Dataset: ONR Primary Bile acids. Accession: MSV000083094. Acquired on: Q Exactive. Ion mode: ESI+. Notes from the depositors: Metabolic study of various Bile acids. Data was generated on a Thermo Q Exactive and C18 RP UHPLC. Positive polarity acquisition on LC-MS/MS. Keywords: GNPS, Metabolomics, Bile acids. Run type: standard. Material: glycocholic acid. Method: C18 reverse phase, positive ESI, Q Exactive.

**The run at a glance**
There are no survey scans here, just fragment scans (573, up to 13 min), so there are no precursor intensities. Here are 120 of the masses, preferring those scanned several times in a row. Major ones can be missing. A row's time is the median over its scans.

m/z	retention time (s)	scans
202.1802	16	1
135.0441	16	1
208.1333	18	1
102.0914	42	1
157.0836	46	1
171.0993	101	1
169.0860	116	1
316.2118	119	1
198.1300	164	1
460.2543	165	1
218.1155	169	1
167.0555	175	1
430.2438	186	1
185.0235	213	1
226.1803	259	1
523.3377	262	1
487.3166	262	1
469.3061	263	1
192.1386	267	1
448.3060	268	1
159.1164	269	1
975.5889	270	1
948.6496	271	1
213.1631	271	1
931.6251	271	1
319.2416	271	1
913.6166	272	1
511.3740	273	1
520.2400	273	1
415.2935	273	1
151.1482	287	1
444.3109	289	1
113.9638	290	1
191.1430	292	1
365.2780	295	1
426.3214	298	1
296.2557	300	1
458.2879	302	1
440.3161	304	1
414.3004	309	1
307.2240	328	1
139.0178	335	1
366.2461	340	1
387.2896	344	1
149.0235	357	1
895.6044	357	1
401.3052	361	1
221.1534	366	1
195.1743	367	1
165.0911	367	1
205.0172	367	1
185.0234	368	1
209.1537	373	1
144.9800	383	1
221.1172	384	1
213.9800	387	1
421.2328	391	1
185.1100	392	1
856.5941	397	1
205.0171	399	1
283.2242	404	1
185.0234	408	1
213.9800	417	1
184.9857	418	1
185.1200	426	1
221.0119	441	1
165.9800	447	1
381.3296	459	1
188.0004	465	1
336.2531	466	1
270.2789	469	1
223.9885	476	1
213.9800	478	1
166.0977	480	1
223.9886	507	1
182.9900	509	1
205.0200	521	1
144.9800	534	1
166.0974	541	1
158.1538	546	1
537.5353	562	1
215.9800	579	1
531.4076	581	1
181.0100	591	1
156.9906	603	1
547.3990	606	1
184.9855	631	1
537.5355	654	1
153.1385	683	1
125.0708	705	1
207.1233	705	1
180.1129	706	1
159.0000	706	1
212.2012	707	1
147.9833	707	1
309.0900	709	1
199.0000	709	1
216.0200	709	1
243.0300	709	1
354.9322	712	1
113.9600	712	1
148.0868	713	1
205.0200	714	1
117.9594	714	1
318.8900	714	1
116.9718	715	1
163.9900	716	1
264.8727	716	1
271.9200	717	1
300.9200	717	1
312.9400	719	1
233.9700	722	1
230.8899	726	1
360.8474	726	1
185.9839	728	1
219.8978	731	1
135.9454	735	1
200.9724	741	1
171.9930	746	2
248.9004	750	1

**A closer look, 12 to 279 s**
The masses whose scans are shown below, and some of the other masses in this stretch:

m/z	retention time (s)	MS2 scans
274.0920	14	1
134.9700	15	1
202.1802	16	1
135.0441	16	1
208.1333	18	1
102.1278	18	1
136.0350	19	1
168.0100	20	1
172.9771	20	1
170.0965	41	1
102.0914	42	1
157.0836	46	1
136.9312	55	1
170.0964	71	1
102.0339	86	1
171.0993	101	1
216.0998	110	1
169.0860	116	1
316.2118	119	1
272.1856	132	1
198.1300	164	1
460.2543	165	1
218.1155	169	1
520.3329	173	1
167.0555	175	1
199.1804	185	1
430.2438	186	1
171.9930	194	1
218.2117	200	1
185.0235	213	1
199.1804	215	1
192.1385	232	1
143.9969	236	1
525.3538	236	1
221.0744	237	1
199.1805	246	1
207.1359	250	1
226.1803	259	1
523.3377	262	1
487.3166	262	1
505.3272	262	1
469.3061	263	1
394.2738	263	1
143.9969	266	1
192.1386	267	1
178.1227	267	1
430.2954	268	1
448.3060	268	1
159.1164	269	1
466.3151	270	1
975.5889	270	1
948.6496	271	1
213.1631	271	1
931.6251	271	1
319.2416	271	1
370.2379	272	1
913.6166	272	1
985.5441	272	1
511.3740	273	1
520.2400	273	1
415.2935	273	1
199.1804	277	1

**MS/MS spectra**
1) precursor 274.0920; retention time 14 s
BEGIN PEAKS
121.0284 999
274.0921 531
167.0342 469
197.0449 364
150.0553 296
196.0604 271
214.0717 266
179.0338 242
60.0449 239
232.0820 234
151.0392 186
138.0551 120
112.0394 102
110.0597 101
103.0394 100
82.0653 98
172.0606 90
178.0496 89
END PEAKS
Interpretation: Neutral formula C11H19NO9 ([M+H-2H2O]+); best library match N-acetylneuraminate, SMILES CC(O)=NC1C(O)CC(O)(C(=O)O)OC1C(O)C(O)CO.
Annotated peaks:
  m/z 274.0921 C11H16NO7+ precursor
  m/z 232.0820 C9H14NO6+
  m/z 214.0717 C9H12NO5+
  m/z 197.0449 C9H9O5+
  m/z 196.0604 C9H10NO4+
  m/z 179.0338 C9H7O4+
  m/z 178.0496 C9H8NO3+
  m/z 172.0606 C7H10NO4+
  m/z 167.0342 C8H7O4+
  m/z 151.0392 C8H7O3+
  m/z 150.0553 C8H8NO2+
  m/z 138.0551 C7H8NO2+
  m/z 121.0284 C7H5O2+
  m/z 112.0394 C5H6NO2+
  m/z 110.0597 C6H8NO+
  m/z 103.0394 C4H7O3+
  m/z 82.0653 C5H8N+
  m/z 60.0449 C2H6NO+

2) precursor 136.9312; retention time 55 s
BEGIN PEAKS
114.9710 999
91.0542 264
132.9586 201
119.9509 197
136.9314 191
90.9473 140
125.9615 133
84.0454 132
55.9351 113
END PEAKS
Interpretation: Reads as inorganic or metal-containing ion. Confidence 0.80.

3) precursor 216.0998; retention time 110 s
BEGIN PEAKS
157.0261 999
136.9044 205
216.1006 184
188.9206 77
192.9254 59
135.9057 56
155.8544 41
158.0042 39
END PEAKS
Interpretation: Ion C11H15NNaO2+, likely [M+Na]+ of C11H15NO2; structure open. Confidence 0.71.
Annotated peaks:
  m/z 216.1006 C11H15NNaO2+ precursor
  m/z 157.0261 C8H6NaO2+

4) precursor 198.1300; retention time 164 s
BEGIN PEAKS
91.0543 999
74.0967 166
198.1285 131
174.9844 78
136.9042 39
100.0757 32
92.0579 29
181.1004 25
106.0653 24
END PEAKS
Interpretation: The ion is C14H16N+. Confidence 0.92.
Annotated peaks:
  m/z 198.1285 C14H16N+ precursor
  m/z 91.0543 C7H7+

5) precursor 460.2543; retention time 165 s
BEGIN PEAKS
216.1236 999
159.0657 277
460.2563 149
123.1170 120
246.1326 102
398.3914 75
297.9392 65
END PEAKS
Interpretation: Not annotated.

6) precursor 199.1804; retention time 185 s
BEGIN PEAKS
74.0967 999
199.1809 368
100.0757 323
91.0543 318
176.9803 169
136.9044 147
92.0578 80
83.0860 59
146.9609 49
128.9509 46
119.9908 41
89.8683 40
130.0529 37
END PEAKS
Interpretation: Ion C11H23N2O+, likely [M+H]+ of C11H22N2O; structure open. Confidence 0.93. Class: Organic carbonic acids and derivatives.
Annotated peaks:
  m/z 199.1809 C11H23N2O+ precursor
  m/z 100.0757 C5H10NO+
  m/z 91.0543 C7H7+
  m/z 83.0860 C6H11+
  m/z 74.0967 C4H12N+
Possible structures for C11H22N2O [M+H]+ (probability):
  3-cyclohexyl-1,1-diethylurea, CCN(CC)C(=O)NC1CCCCC1 0.21
  none of these 0.79

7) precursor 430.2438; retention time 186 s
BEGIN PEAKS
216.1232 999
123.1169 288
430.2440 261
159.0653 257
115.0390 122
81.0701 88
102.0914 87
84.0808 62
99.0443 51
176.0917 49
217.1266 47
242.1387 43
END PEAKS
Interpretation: The ion is C21H36NO8+. Confidence 0.99.
Annotated peaks:
  m/z 430.2440 C21H36NO8+ precursor
  m/z 242.1387 C12H20NO4+
  m/z 216.1232 C10H18NO4+
  m/z 176.0917 C7H14NO4+
  m/z 159.0653 C7H11O4+
  m/z 123.1169 C9H15+
  m/z 115.0390 C5H7O3+
  m/z 102.0914 C5H12NO+
  m/z 99.0443 C5H7O2+
  m/z 84.0808 C5H10N+
  m/z 81.0701 C6H9+

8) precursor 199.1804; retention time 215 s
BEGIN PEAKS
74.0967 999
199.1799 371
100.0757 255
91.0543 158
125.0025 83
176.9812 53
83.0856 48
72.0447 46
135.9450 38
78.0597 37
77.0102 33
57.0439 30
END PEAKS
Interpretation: Ion C11H23N2O+, likely [M+H]+ of C11H22N2O; structure open. Confidence 0.93.
Annotated peaks:
  m/z 199.1799 C11H23N2O+ precursor
  m/z 100.0757 C5H10NO+
  m/z 91.0543 C7H7+
  m/z 83.0856 C6H11+
  m/z 74.0967 C4H12N+
  m/z 72.0447 C3H6NO+
Possible structures for C11H22N2O [M+H]+ (probability):
  3-cyclohexyl-1,1-diethylurea, CCN(CC)C(=O)NC1CCCCC1 0.20
  none of these 0.80

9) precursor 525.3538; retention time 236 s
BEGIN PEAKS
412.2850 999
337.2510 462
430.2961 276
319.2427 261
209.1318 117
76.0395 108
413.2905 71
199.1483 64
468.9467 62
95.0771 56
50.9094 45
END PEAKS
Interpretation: Ion C28H49N2O7+, likely [M+NH4]+ of C28H45NO7; structure open. Confidence 0.88.
Annotated peaks:
  m/z 430.2961 C26H40NO4+
  m/z 412.2850 C26H38NO3+
  m/z 209.1318 C16H17+
  m/z 199.1483 C15H19+
  m/z 76.0395 C2H6NO2+
Possible structures for C28H45NO7 [M+NH4]+ (probability):
  CC(=O)OC1CCC2(C)C(C1)CC(O)C1C2CC(O)C2(C)C(C(C)CCC(=O)NCC(=O)O)CCC12 (in silico) 0.09
  CC(=O)OC1CC2C(C(O)CC3CC(O)CCC32C)C2CCC(C(C)CCC(=O)NCC(=O)O)C12C (in silico) 0.04
  CC(=O)OC1CC2CC(O)CCC2(C)C2CC(O)C3(C)C(C(C)CCC(=O)NCC(=O)O)CCC3C12 (in silico) 0.04
  none of these 0.83

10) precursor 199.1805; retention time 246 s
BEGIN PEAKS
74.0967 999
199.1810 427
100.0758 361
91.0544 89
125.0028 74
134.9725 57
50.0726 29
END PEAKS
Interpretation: Ion C11H23N2O+, likely [M+H]+ of C11H22N2O; structure open. Confidence 0.93. Class: Organic carbonic acids and derivatives.
Annotated peaks:
  m/z 199.1810 C11H23N2O+ precursor
  m/z 100.0758 C5H10NO+
  m/z 91.0544 C7H7+
  m/z 74.0967 C4H12N+
Possible structures for C11H22N2O [M+H]+ (probability):
  3-cyclohexyl-1,1-diethylurea, CCN(CC)C(=O)NC1CCCCC1 0.20
  none of these 0.80

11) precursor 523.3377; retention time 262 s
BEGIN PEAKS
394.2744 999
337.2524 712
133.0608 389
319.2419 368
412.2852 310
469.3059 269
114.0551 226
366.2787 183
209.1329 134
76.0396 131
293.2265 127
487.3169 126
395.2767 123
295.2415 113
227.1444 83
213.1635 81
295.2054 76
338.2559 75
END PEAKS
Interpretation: [M+H]+ of C28H46N2O7; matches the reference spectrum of CC(CCC(=O)NCC(=O)NCC(=O)O)C1CCC2C3C(O)CC4CC(O)CCC4(C)C3CC(O)C12C. The spectrum does not separate it from CC(CCC(=O)NCC(=O)O)C1CCC2C3C(O)CC4CC(O)CCC4(C)C3CC(NCC(=O)O)C12C.
Annotated peaks:
  m/z 487.3169 C28H43N2O5+
  m/z 469.3059 C28H41N2O4+
  m/z 412.2852 C26H38NO3+
  m/z 394.2744 C26H36NO2+
  m/z 366.2787 C25H36NO+
  m/z 295.2415 C22H31+
  m/z 213.1635 C16H21+
  m/z 209.1329 C16H17+
  m/z 133.0608 C4H9N2O3+
  m/z 114.0551 C5H8NO2+

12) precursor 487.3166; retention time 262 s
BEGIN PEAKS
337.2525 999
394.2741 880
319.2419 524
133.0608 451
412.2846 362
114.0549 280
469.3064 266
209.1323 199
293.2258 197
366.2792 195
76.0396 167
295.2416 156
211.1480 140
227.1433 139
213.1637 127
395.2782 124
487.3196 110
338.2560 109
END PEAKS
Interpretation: Comes out with scan 11, and together they fit one molecule, C28H46N2O7, as [M+H]+ there and [M+H-2H2O]+ here. [M+H-2H2O]+ of C28H46N2O7; probably CC(CCC(=O)NCC(=O)NCC(=O)O)C1CCC2C3C(O)CC4CC(O)CCC4(C)C3CC(O)C12C or a near isomer. Confidence 0.85.
Annotated peaks:
  m/z 487.3196 C28H43N2O5+ precursor
  m/z 469.3064 C28H41N2O4+
  m/z 412.2846 C26H38NO3+
  m/z 394.2741 C26H36NO2+
  m/z 366.2792 C25H36NO+
  m/z 337.2525 C24H33O+
  m/z 319.2419 C24H31+
  m/z 295.2416 C22H31+
  m/z 293.2258 C22H29+
  m/z 227.1433 C16H19O+
  m/z 213.1637 C16H21+
  m/z 211.1480 C16H19+
  m/z 209.1323 C16H17+
  m/z 133.0608 C4H9N2O3+
  m/z 114.0549 C5H8NO2+
  m/z 76.0396 C2H6NO2+
Possible structures for C28H46N2O7 [M+H-2H2O]+ (probability):
  CC(CCC(=O)NCC(=O)NCC(=O)O)C1CCC2C3C(O)CC4CC(O)CCC4(C)C3CC(O)C12C 0.47
  CC(CCC(=O)NCC(=O)O)C1CCC2C3C(O)CC4CC(O)CCC4(C)C3CC(NCC(=O)O)C12C 0.10
  none of these 0.43

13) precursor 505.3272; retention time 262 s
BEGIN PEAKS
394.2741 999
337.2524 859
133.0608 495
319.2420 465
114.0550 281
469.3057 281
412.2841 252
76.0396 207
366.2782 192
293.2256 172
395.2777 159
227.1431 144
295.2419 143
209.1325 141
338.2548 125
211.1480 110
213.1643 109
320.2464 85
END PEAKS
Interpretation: Elutes with scan 11, and together they fit one molecule, C28H46N2O7, as [M+H]+ there and [M+H-H2O]+ here. C28H46N2O7, [M+H-H2O]+, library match (level 2). SMILES CC(CCC(=O)NCC(=O)NCC(=O)O)C1CCC2C3C(O)CC4CC(O)CCC4(C)C3CC(O)C12C.
Annotated peaks:
  m/z 469.3057 C28H41N2O4+
  m/z 412.2841 C26H38NO3+
  m/z 394.2741 C26H36NO2+
  m/z 337.2524 C24H33O+
  m/z 295.2419 C22H31+
  m/z 227.1431 C16H19O+
  m/z 213.1643 C16H21+
  m/z 211.1480 C16H19+
  m/z 209.1325 C16H17+
  m/z 133.0608 C4H9N2O3+ (piece *NCC(=O)NCC(=O)O)
  m/z 114.0550 C5H8NO2+

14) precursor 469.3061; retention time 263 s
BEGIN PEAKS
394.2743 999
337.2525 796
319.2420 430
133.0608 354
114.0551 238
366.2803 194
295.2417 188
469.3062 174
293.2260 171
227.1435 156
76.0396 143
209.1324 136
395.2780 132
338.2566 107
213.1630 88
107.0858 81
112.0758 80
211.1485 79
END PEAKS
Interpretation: Level 3: related to the [M+H-2H2O]+ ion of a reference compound, CC(CCC(=O)NCC(=O)NCC(=O)O)C1CCC2C3CCC4CC(O)CCC4(C)C3CC(O)C12C, with -H2 (-2.0157 Da). That gives C28H41N2O4+. The scaffold is a hypothesis.
Annotated peaks:
  m/z 469.3062 C28H41N2O4+ precursor
  m/z 394.2743 C26H36NO2+
  m/z 366.2803 C25H36NO+
  m/z 337.2525 C24H33O+
  m/z 319.2420 C24H31+
  m/z 295.2417 C22H31+
  m/z 293.2260 C22H29+
  m/z 227.1435 C16H19O+
  m/z 213.1630 C16H21+
  m/z 211.1485 C16H19+
  m/z 209.1324 C16H17+
  m/z 133.0608 C4H9N2O3+
  m/z 112.0758 C6H10NO+
  m/z 107.0858 C8H11+

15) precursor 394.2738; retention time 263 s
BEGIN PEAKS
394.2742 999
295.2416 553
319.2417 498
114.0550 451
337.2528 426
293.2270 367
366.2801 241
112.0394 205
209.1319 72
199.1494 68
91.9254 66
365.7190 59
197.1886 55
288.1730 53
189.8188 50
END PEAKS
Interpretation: Tentative composition C26H36NO2+. Confidence 0.65.
Annotated peaks:
  m/z 394.2742 C26H36NO2+ precursor
  m/z 366.2801 C25H36NO+
  m/z 337.2528 C24H33O+
  m/z 319.2417 C24H31+
  m/z 295.2416 C22H31+
  m/z 293.2270 C22H29+
  m/z 209.1319 C16H17+
  m/z 114.0550 C5H8NO2+
  m/z 112.0394 C5H6NO2+

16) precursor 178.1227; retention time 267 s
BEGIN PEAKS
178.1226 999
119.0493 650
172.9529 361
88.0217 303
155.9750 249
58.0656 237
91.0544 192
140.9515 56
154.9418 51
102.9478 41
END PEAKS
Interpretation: The ion is C11H16NO+. Confidence 1.00.
Annotated peaks:
  m/z 178.1226 C11H16NO+ precursor
  m/z 119.0493 C8H7O+
  m/z 91.0544 C7H7+
  m/z 58.0656 C3H8N+
Possible structures for C11H16NO [M]+ (probability):
  trimethyl(phenacyl)azanium, C[N+](C)(C)CC(=O)c1ccccc1 0.23
  (3-formylphenyl)methyl-trimethylazanium, C[N+](C)(C)Cc1cccc(C=O)c1 0.18
  (2-formylphenyl)methyl-trimethylazanium, C[N+](C)(C)Cc1ccccc1C=O 0.17
  (4-formylphenyl)methyl-trimethylazanium, C[N+](C)(C)Cc1ccc(C=O)cc1 0.04
  none of these 0.38

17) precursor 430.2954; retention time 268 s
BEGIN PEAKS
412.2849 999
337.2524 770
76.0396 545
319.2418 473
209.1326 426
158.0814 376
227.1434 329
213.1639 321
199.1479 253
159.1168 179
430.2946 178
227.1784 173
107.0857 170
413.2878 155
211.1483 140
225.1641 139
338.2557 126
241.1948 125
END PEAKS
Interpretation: The ion is C26H40NO4+. Confidence 1.00.
Annotated peaks:
  m/z 430.2946 C26H40NO4+ precursor
  m/z 412.2849 C26H38NO3+
  m/z 337.2524 C24H33O+
  m/z 319.2418 C24H31+
  m/z 241.1948 C18H25+
  m/z 227.1434 C16H19O+
  m/z 225.1641 C17H21+
  m/z 213.1639 C16H21+
  m/z 211.1483 C16H19+
  m/z 209.1326 C16H17+
  m/z 199.1479 C15H19+
  m/z 159.1168 C12H15+
  m/z 158.0814 C7H12NO3+
  m/z 107.0857 C8H11+
  m/z 76.0396 C2H6NO2+

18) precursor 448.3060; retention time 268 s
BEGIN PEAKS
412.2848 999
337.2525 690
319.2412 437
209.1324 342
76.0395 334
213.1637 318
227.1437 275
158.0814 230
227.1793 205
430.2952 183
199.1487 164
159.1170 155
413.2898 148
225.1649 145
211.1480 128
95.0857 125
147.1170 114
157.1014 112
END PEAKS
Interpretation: The ion is C26H42NO5+. Confidence 1.00.
Annotated peaks:
  m/z 430.2952 C26H40NO4+
  m/z 412.2848 C26H38NO3+
  m/z 337.2525 C24H33O+
  m/z 227.1793 C17H23+
  m/z 227.1437 C16H19O+
  m/z 225.1649 C17H21+
  m/z 213.1637 C16H21+
  m/z 211.1480 C16H19+
  m/z 209.1324 C16H17+
  m/z 199.1487 C15H19+
  m/z 159.1170 C12H15+
  m/z 158.0814 C7H12NO3+
  m/z 157.1014 C12H13+
  m/z 147.1170 C11H15+
  m/z 95.0857 C7H11+
  m/z 76.0395 C2H6NO2+

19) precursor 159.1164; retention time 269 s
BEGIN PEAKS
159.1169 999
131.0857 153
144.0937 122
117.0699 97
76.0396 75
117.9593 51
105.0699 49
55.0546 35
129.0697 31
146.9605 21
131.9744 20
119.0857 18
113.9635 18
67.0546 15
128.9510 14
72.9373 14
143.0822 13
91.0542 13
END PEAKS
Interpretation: The ion is C12H15+. Confidence 1.00.
Annotated peaks:
  m/z 159.1169 C12H15+ precursor
  m/z 144.0937 C11H12+•
  m/z 131.0857 C10H11+
  m/z 129.0697 C10H9+
  m/z 119.0857 C9H11+
  m/z 117.0699 C9H9+
  m/z 105.0699 C8H9+
  m/z 91.0542 C7H7+
  m/z 67.0546 C5H7+
  m/z 55.0546 C4H7+
Possible structures for C12H16O [M+H-H2O]+ (probability):
  4,6-dimethyl-1,2,3,4-tetrahydronaphthalen-1-ol, Cc1ccc2c(c1)C(C)CCC2O 0.09
  1,6-dimethyl-3,4-dihydro-2H-naphthalen-1-ol, Cc1ccc2c(c1)CCCC2(C)O 0.09
  4,5-dimethyl-1,2,3,4-tetrahydronaphthalen-1-ol, Cc1cccc2c1C(C)CCC2O 0.05
  2,2,5-trimethyl-1,3-dihydroinden-1-ol, Cc1ccc2c(c1)CC(C)(C)C2O 0.03
  none of these 0.74

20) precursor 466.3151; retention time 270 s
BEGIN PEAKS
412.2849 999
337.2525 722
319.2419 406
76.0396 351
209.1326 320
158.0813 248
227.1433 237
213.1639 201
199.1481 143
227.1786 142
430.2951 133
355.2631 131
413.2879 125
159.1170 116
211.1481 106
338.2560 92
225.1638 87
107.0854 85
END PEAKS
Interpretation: Neutral formula C26H43NO6 ([M+H]+); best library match glycocholic acid, SMILES C12CCC(C(C)CCC(=O)NCC(=O)O)C1(C)C(O)CC1C2C(O)CC2CC(O)CCC21C.
Annotated peaks:
  m/z 430.2951 C26H40NO4+
  m/z 412.2849 C26H38NO3+
  m/z 355.2631 C24H35O2+
  m/z 337.2525 C24H33O+
  m/z 319.2419 C24H31+
  m/z 227.1786 C17H23+
  m/z 227.1433 C16H19O+
  m/z 225.1638 C17H21+
  m/z 213.1639 C16H21+
  m/z 211.1481 C16H19+
  m/z 209.1326 C16H17+
  m/z 199.1481 C15H19+
  m/z 159.1170 C12H15+
  m/z 158.0813 C7H12NO3+ (piece *C(C)CCC(=O)NCC(=O)O)
  m/z 107.0854 C8H11+
  m/z 76.0396 C2H6NO2+

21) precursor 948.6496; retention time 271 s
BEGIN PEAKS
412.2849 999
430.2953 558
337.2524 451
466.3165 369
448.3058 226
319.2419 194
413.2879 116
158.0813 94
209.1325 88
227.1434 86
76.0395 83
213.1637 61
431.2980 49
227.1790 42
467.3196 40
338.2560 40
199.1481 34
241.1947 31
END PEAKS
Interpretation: Comes out with scan 20, and together they fit one molecule, C26H43NO6, as [M+H]+ there and [2M+NH4]+ here. Tentatively glycocholic acid, CC(CCC(=O)NCC(=O)O)C1CCC2C3C(O)CC4CC(O)CCC4(C)C3CC(O)C12C (C26H43NO6, [2M+NH4]+). This ion alone may not settle the call. Confidence 0.59.
Annotated peaks:
  m/z 466.3165 C26H44NO6+
  m/z 448.3058 C26H42NO5+
  m/z 430.2953 C26H40NO4+
  m/z 412.2849 C26H38NO3+
  m/z 337.2524 C24H33O+
  m/z 319.2419 C24H31+
  m/z 227.1790 C17H23+
  m/z 227.1434 C16H19O+
  m/z 213.1637 C16H21+
  m/z 209.1325 C16H17+
  m/z 158.0813 C7H12NO3+
  m/z 76.0395 C2H6NO2+

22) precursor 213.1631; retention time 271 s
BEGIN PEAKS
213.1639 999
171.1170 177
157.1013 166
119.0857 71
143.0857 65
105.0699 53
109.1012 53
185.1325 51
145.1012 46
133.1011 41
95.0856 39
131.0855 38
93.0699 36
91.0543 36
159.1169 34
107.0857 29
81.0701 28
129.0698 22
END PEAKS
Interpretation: The ion is C16H21+. May be an in-source fragment. Confidence 1.00.
Annotated peaks:
  m/z 213.1639 C16H21+ precursor
  m/z 185.1325 C14H17+
  m/z 171.1170 C13H15+
  m/z 159.1169 C12H15+
  m/z 157.1013 C12H13+
  m/z 145.1012 C11H13+
  m/z 143.0857 C11H11+
  m/z 133.1011 C10H13+
  m/z 131.0855 C10H11+
  m/z 129.0698 C10H9+
  m/z 119.0857 C9H11+
  m/z 109.1012 C8H13+
  m/z 107.0857 C8H11+
  m/z 105.0699 C8H9+
  m/z 95.0856 C7H11+
  m/z 93.0699 C7H9+
  m/z 91.0543 C7H7+
  m/z 81.0701 C6H9+

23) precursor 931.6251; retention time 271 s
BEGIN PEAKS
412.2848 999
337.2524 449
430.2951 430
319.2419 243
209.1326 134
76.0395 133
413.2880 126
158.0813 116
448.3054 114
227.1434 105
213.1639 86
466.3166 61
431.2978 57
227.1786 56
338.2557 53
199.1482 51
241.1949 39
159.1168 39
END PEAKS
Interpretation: Comes out with scan 20, and together they fit one molecule, C26H43NO6, as [M+H]+ there and [2M+H]+ here. So this ion is probably C52H87N2O12+.
Annotated peaks:
  m/z 466.3166 C26H44NO6+
  m/z 448.3054 C26H42NO5+
  m/z 430.2951 C26H40NO4+
  m/z 412.2848 C26H38NO3+
  m/z 337.2524 C24H33O+
  m/z 319.2419 C24H31+
  m/z 227.1434 C16H19O+
  m/z 213.1639 C16H21+
  m/z 209.1326 C16H17+
  m/z 199.1482 C15H19+
  m/z 158.0813 C7H12NO3+
  m/z 76.0395 C2H6NO2+

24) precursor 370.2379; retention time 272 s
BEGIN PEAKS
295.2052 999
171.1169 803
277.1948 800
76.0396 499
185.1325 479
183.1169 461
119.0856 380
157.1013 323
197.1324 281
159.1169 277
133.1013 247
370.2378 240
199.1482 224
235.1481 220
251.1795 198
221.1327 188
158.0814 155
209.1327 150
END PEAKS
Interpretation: Tentative composition C23H32NO3+. Confidence 0.88.
Annotated peaks:
  m/z 370.2378 C23H32NO3+ precursor
  m/z 295.2052 C21H27O+
  m/z 277.1948 C21H25+
  m/z 251.1795 C19H23+
  m/z 235.1481 C18H19+
  m/z 221.1327 C17H17+
  m/z 209.1327 C16H17+
  m/z 199.1482 C15H19+
  m/z 197.1324 C15H17+
  m/z 185.1325 C14H17+
  m/z 183.1169 C14H15+
  m/z 171.1169 C13H15+
  m/z 159.1169 C12H15+
  m/z 158.0814 C7H12NO3+
  m/z 157.1013 C12H13+
  m/z 133.1013 C10H13+
  m/z 119.0856 C9H11+
  m/z 76.0396 C2H6NO2+

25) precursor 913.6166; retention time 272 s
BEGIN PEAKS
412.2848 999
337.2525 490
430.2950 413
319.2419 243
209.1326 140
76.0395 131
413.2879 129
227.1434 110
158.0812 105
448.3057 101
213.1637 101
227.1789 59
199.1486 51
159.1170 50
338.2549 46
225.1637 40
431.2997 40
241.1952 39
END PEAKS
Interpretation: Tentatively CC(CCC(=O)NCC(=O)OC1CCC2(C)C(C1)CC(O)C1C2CC(O)C2(C)C(C(C)CCC(=O)NCC(=O)O)CCC12)C1CCC2C3C(O)CC4CC(O)CCC4(C)C3CC(O)C12C or a related isomer (C52H84N2O11, [M+H]+). Confidence 0.52.
Annotated peaks:
  m/z 448.3057 C26H42NO5+
  m/z 430.2950 C26H40NO4+
  m/z 412.2848 C26H38NO3+
  m/z 337.2525 C24H33O+
  m/z 319.2419 C24H31+
  m/z 227.1789 C17H23+
  m/z 227.1434 C16H19O+
  m/z 225.1637 C17H21+
  m/z 213.1637 C16H21+
  m/z 209.1326 C16H17+
  m/z 199.1486 C15H19+
  m/z 159.1170 C12H15+
  m/z 158.0812 C7H12NO3+
  m/z 76.0395 C2H6NO2+
Possible structures for C52H84N2O11 [M+H]+ (probability):
  CC(CCC(=O)NCC(=O)OC1CCC2(C)C(C1)CC(O)C1C2CC(O)C2(C)C(C(C)CCC(=O)NCC(=O)O)CCC12)C1CCC2C3C(O)CC4CC(O)CCC4(C)C3CC(O)C12C 0.37
  none of these 0.63

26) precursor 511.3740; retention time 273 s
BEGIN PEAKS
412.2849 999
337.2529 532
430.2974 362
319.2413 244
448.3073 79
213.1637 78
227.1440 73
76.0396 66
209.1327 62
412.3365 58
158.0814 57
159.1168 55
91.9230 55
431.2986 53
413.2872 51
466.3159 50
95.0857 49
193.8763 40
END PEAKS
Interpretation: Ion C28H51N2O6+, likely [M+NH4]+ of C28H47NO6; structure open.

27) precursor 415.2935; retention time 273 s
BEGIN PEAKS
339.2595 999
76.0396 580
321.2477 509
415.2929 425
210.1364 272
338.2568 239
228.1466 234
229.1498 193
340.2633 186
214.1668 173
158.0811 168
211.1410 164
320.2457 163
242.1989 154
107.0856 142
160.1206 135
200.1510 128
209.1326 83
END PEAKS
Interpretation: Not annotated.

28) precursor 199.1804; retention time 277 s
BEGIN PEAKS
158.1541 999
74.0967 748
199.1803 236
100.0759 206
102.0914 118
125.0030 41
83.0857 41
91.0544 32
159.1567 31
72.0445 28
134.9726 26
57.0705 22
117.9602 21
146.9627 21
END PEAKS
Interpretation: The ion is C11H23N2O+. Confidence 0.99. Class: Organic carbonic acids and derivatives.
Annotated peaks:
  m/z 199.1803 C11H23N2O+ precursor
  m/z 158.1541 C9H20NO+
  m/z 102.0914 C5H12NO+
  m/z 100.0759 C5H10NO+
  m/z 83.0857 C6H11+
  m/z 74.0967 C4H12N+

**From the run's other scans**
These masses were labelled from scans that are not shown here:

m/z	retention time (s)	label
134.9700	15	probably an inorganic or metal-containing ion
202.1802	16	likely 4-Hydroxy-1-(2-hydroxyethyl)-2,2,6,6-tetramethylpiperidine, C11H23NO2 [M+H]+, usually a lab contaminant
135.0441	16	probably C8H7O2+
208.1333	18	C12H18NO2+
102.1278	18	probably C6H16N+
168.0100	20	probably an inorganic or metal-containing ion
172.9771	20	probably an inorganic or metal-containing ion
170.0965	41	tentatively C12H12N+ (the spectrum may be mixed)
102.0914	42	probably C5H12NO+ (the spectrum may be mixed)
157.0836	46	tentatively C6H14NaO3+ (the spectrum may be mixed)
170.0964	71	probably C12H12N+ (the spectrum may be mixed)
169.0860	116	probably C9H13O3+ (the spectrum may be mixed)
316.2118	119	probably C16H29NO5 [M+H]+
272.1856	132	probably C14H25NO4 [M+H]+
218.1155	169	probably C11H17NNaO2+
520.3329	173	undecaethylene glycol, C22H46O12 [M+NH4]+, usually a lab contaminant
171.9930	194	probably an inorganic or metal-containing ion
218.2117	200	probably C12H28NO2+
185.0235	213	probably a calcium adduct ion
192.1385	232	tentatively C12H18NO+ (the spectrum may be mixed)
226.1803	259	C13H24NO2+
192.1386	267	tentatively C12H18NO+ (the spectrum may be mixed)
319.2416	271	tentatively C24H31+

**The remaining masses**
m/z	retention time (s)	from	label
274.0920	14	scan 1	putatively N-acetylneuraminate, C11H19NO9 [M+H-2H2O]+
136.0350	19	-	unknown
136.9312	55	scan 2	probably an inorganic or metal-containing ion
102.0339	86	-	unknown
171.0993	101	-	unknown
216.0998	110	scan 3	probably C11H15NO2 [M+Na]+
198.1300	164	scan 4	C14H16N+
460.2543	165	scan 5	unknown
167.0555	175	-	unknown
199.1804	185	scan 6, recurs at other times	probably C11H22N2O [M+H]+ (perhaps background, or a peak's tail)
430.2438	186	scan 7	C21H36NO8+
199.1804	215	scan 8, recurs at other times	probably C11H22N2O [M+H]+ (perhaps background, or a peak's tail)
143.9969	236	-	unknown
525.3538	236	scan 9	probably C28H45NO7 [M+NH4]+
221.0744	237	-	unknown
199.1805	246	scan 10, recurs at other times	probably C11H22N2O [M+H]+ (perhaps background, or a peak's tail)
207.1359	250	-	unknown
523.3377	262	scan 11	putatively CC(CCC(=O)NCC(=O)NCC(=O)O)C1CCC2C3C(O)CC4CC(O)CCC4(C)C3CC(O)C12C or an isomer, C28H46N2O7 [M+H]+
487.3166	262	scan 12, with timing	probably [M+H-2H2O]+ of the molecule that gives 523.3377 (C28H46N2O7)
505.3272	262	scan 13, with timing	probably [M+H-H2O]+ of the molecule that gives 523.3377 (C28H46N2O7)
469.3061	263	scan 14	C28H41N2O4+
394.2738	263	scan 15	tentatively C26H36NO2+
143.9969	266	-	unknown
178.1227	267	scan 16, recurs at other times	C11H16NO+ (perhaps background, or a peak's tail)
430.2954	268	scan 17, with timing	probably [M+H-2H2O]+ of the molecule that gives 466.3151 (putatively glycocholic acid)
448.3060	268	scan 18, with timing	probably [M+H-H2O]+ of the molecule that gives 466.3151 (putatively glycocholic acid)
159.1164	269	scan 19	C12H15+
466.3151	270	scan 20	putatively glycocholic acid, C26H43NO6 [M+H]+
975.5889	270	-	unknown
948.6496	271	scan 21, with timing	probably [2M+NH4]+ of the molecule that gives 466.3151 (putatively glycocholic acid)
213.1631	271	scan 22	C16H21+
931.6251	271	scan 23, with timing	probably [2M+H]+ of the molecule that gives 466.3151 (putatively glycocholic acid)
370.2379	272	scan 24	tentatively C23H32NO3+
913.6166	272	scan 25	tentatively CC(CCC(=O)NCC(=O)OC1CCC2(C)C(C1)CC(O)C1C2CC(O)C2(C)C(C(C)CCC(=O)NCC(=O)O)CCC12)C1CCC2C3C(O)CC4CC(O)CCC4(C)C3CC(O)C12C or an isomer, C52H84N2O11 [M+H]+
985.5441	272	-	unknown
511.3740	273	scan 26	probably C28H47NO6 [M+NH4]+
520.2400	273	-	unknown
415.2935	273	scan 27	unknown
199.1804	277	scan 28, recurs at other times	C11H23N2O+ (perhaps background, or a peak's tail)

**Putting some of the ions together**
- At 262 s, 3 masses probably come from one molecule, putatively CC(CCC(=O)NCC(=O)NCC(=O)O)C1CCC2C3C(O)CC4CC(O)CCC4(C)C3CC(O)C12C or an isomer (C28H46N2O7): 523.3377 [M+H]+, 505.3272 [M+H-H2O]+ and 487.3166 [M+H-2H2O]+.
- At 270 s, 5 masses probably come from one molecule, putatively glycocholic acid (C26H43NO6): 466.3151 [M+H]+, 448.3060 [M+H-H2O]+, 430.2954 [M+H-2H2O]+, 931.6251 [2M+H]+ and 948.6496 [2M+NH4]+.